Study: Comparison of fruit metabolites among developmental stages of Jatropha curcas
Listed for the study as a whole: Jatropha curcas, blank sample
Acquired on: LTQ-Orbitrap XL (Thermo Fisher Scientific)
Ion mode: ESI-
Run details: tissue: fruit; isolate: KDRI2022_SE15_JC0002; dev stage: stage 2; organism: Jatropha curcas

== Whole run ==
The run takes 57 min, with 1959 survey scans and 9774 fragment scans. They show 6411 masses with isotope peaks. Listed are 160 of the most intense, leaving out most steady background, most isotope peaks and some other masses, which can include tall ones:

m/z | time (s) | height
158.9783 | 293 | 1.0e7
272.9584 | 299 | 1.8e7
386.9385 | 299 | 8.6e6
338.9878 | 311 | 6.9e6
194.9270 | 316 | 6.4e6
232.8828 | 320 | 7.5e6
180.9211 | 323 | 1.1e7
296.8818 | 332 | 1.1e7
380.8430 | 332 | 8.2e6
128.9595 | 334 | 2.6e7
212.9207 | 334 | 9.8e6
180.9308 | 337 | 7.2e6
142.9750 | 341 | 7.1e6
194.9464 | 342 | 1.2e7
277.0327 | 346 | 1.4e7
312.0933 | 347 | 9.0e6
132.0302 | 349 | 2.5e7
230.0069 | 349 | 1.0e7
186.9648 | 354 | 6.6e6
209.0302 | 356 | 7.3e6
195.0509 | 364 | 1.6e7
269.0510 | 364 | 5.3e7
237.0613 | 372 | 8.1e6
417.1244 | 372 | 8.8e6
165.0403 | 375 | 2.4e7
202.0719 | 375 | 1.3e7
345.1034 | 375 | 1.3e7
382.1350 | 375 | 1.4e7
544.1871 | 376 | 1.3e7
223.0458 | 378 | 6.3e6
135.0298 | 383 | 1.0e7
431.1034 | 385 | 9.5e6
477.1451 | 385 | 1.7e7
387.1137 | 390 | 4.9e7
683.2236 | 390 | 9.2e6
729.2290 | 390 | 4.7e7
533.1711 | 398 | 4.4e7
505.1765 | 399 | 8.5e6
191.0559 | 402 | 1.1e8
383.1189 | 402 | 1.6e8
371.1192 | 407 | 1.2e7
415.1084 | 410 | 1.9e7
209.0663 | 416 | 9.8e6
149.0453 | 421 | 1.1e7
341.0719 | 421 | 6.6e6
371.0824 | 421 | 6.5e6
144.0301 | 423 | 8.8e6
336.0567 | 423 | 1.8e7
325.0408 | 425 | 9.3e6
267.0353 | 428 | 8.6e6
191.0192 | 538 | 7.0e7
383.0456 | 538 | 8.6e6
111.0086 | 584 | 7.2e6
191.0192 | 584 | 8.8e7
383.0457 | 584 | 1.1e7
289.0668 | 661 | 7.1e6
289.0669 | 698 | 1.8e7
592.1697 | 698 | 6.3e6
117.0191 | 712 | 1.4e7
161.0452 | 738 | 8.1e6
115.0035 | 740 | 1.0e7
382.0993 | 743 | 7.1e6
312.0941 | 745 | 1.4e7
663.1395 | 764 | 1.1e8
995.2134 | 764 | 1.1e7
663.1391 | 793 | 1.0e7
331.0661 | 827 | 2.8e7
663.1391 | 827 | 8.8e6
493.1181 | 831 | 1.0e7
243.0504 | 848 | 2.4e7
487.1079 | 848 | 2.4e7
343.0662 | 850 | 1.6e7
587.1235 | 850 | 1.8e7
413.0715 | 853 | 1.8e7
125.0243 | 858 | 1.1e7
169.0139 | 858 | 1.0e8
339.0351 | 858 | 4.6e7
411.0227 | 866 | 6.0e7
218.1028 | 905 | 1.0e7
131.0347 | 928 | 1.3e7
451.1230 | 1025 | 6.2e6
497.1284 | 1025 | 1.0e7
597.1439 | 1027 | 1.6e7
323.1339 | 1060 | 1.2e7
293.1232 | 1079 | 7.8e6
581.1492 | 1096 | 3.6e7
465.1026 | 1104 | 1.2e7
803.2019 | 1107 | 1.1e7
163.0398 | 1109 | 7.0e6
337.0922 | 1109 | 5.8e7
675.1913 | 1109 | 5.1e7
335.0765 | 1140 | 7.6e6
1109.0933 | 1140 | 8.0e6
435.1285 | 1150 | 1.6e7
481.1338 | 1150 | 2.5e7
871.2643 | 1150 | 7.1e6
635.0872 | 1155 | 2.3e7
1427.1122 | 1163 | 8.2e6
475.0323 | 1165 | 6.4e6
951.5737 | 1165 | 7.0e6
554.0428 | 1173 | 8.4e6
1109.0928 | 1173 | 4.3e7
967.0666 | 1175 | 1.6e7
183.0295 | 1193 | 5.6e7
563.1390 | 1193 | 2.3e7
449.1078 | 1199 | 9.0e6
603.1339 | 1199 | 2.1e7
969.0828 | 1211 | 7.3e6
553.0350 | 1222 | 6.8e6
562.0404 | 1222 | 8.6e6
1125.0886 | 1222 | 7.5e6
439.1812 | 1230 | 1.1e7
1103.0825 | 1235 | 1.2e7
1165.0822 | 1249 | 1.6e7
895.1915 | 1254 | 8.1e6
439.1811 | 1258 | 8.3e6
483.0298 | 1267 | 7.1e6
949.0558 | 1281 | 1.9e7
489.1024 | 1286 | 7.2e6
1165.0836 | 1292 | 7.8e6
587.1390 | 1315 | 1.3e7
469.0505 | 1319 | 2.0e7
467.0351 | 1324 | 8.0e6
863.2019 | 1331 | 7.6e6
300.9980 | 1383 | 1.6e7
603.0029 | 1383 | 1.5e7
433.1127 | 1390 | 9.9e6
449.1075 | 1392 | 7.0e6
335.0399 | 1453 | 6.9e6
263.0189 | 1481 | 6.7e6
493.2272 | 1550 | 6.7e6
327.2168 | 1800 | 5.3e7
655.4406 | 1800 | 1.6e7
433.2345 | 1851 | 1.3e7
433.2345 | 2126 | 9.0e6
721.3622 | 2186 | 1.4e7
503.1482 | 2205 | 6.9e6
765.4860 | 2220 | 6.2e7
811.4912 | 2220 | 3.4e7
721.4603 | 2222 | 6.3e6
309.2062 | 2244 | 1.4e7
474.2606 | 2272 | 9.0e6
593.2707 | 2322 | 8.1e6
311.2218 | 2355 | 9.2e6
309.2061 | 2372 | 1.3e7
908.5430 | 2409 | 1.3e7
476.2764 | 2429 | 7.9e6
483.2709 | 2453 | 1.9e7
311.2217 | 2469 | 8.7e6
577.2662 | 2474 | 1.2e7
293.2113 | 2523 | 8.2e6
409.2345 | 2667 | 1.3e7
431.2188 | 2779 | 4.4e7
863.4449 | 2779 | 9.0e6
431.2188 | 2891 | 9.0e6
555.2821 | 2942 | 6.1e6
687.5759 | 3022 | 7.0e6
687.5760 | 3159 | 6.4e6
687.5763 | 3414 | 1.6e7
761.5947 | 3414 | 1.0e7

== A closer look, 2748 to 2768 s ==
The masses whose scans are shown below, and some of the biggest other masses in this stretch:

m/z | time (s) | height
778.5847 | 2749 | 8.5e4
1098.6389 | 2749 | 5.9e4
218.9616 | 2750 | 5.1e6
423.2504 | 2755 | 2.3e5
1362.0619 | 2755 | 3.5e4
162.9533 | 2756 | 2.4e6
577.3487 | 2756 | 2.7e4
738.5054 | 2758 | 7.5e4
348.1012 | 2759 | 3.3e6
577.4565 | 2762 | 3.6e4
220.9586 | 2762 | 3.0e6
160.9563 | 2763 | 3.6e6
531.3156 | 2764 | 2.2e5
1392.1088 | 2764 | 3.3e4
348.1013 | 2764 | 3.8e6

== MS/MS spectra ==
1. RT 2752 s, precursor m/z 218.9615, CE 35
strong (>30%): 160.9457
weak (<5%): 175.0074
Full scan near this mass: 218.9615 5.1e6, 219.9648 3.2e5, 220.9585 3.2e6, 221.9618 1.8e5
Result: Tentative composition C8H5Cl2O3-. This scan alone may not settle the call. Some main peaks are unassigned, so the spectrum may be mixed.

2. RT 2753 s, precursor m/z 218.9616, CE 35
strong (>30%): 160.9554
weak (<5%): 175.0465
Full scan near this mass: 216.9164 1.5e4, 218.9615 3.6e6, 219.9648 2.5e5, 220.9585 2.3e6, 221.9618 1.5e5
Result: Tentative composition C8H5Cl2O3-.
Assigned peaks:
160.9554: C6H3Cl2O-

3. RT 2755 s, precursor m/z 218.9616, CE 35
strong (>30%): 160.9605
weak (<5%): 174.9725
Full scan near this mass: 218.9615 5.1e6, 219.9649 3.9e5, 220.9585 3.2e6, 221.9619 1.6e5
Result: Ion formula C8H5Cl2O3-; adduct and structure open. Some main peaks are unassigned, so the spectrum may be mixed.

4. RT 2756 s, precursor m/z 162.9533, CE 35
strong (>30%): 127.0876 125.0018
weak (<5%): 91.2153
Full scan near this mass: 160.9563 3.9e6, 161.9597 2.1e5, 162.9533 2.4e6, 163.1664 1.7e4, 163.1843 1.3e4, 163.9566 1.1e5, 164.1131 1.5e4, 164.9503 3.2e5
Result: Tentative composition C6H3Cl2O-. What was isolated is the M+2 isotope of that ion.

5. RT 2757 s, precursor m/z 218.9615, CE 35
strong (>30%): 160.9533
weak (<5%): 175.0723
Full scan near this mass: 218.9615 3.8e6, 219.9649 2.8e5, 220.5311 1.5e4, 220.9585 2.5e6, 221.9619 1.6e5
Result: Ion formula C8H5Cl2O3-; adduct and structure open. This scan alone may not settle the call. Some main peaks are unassigned, so the spectrum may be mixed.

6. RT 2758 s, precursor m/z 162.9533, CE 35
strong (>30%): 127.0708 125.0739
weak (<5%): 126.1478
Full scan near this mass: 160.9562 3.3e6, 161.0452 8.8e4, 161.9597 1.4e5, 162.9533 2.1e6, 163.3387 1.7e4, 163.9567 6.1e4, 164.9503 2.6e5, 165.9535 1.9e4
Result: Tentative composition C6H3Cl2O-. What was isolated is the M+2 isotope of that ion.

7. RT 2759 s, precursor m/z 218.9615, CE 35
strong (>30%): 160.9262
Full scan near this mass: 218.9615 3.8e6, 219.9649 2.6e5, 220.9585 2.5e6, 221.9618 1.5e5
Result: Tentative composition C8H5Cl2O3-. This scan alone may not settle the call. Some main peaks are unassigned, so the spectrum may be mixed.

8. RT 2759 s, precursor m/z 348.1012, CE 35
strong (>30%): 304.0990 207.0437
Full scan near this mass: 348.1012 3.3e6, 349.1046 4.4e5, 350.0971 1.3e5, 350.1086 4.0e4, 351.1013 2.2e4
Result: [M-H]- of C16H19N3O4S; a weak lead is Ampicillin, CC1(C)SC2C(NC(=O)C(N)c3ccccc3)C(=O)N2C1C(=O)O or something close to it. This scan alone may not settle the call.

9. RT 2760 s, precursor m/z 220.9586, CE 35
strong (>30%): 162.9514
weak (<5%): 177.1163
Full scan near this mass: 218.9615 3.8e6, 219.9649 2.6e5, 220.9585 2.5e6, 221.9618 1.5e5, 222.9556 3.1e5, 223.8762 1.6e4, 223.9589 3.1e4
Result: Ion formula C8H5Cl2O3-; adduct and structure open. What was isolated is the M+2 isotope of that ion.

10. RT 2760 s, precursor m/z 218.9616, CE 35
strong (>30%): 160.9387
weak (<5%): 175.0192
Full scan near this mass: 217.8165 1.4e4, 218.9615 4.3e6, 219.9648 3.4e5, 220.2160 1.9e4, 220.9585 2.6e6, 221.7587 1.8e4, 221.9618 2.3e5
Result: Tentative composition C8H5Cl2O3-. Some main peaks are unassigned, so the spectrum may be mixed.

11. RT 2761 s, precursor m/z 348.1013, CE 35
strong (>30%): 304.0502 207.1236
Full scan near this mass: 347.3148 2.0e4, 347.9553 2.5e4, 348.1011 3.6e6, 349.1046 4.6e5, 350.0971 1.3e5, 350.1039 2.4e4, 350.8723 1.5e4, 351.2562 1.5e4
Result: Tentative composition C16H18N3O4S-. This scan alone may not settle the call. Some main peaks are unassigned, so the spectrum may be mixed.

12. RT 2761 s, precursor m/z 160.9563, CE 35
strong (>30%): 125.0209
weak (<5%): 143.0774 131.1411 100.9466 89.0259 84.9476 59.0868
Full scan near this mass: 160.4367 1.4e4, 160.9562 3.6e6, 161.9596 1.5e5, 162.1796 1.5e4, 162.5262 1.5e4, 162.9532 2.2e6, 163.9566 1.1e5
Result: Ion formula C6H3Cl2O-; adduct and structure open. This scan alone may not settle the call. Some main peaks are unassigned, so the spectrum may be mixed.

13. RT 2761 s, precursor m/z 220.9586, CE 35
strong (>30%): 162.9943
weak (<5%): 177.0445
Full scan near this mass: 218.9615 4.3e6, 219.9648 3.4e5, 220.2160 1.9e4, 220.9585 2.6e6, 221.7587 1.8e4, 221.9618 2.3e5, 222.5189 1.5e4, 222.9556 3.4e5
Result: Tentative composition C8H5Cl2O3-. What was isolated is the M+2 isotope of that ion.

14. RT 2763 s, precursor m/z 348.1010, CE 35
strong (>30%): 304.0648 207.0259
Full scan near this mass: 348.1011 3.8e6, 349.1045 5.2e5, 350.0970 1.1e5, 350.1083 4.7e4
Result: [M-H]- of C16H19N3O4S; a weak lead is Ampicillin, CC1(C)SC2C(NC(=O)C(N)c3ccccc3)C(=O)N2C1C(=O)O or something close to it. This scan alone may not settle the call.
Assigned peaks:
304.0648: C15H14NO4S-

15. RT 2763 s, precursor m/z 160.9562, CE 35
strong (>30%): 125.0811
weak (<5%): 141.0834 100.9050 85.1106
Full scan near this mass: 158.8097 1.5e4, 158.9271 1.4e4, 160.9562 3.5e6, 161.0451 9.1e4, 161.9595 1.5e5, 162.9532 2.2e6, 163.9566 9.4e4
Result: Tentative composition C6H3Cl2O-. This scan alone may not settle the call. Some main peaks are unassigned, so the spectrum may be mixed.

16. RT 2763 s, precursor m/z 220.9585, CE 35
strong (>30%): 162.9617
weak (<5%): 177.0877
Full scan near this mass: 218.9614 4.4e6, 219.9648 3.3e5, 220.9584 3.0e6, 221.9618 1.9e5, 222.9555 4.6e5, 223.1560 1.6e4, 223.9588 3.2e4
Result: Ion formula C8H5Cl2O3-; adduct and structure open. What was isolated is the M+2 isotope of that ion.

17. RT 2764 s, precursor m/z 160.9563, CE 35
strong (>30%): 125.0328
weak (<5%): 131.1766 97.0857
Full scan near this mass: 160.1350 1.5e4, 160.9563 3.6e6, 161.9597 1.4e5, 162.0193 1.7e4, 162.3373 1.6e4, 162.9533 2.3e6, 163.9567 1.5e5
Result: Tentative composition C6H3Cl2O-. This scan alone may not settle the call. Some main peaks are unassigned, so the spectrum may be mixed.

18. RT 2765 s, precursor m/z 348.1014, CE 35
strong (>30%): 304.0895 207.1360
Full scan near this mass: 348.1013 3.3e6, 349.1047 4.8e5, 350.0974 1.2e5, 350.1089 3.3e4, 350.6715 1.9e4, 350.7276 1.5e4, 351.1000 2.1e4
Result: Tentative composition C16H18N3O4S-. This scan alone may not settle the call.

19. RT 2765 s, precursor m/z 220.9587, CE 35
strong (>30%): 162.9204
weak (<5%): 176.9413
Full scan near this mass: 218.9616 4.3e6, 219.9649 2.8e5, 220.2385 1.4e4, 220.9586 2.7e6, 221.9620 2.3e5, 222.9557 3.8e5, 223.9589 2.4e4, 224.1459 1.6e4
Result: Tentative composition C8H5Cl2O3-. What was isolated is the M+2 isotope of that ion.

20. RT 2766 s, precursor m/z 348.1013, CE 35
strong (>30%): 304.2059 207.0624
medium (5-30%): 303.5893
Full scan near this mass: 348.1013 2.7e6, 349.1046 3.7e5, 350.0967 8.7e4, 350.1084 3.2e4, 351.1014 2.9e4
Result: Tentative composition C16H18N3O4S-. This scan alone may not settle the call. Some main peaks are unassigned, so the spectrum may be mixed.

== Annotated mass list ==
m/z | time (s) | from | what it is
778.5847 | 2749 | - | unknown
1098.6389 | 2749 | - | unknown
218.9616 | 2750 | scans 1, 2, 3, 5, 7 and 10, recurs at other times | tentatively C8H5Cl2O3- (the spectrum may be mixed) (perhaps background, or a peak's tail)
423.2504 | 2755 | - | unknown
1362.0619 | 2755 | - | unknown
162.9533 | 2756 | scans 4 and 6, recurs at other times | perhaps an isotope peak of C6H3Cl2O- (perhaps background, or a peak's tail)
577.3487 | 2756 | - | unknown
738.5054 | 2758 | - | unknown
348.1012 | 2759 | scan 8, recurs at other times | tentatively Ampicillin or an isomer, C16H19N3O4S [M-H]- (perhaps background, or a peak's tail)
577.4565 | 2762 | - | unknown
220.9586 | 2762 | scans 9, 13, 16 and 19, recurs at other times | perhaps an isotope peak of C8H5Cl2O3- (perhaps background, or a peak's tail)
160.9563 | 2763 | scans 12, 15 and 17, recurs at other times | probably C6H3Cl2O- (the spectrum may be mixed) (perhaps background, or a peak's tail)
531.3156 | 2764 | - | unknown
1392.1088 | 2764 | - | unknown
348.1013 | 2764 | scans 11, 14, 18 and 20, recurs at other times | tentatively Ampicillin or an isomer, C16H19N3O4S [M-H]- (perhaps background, or a peak's tail)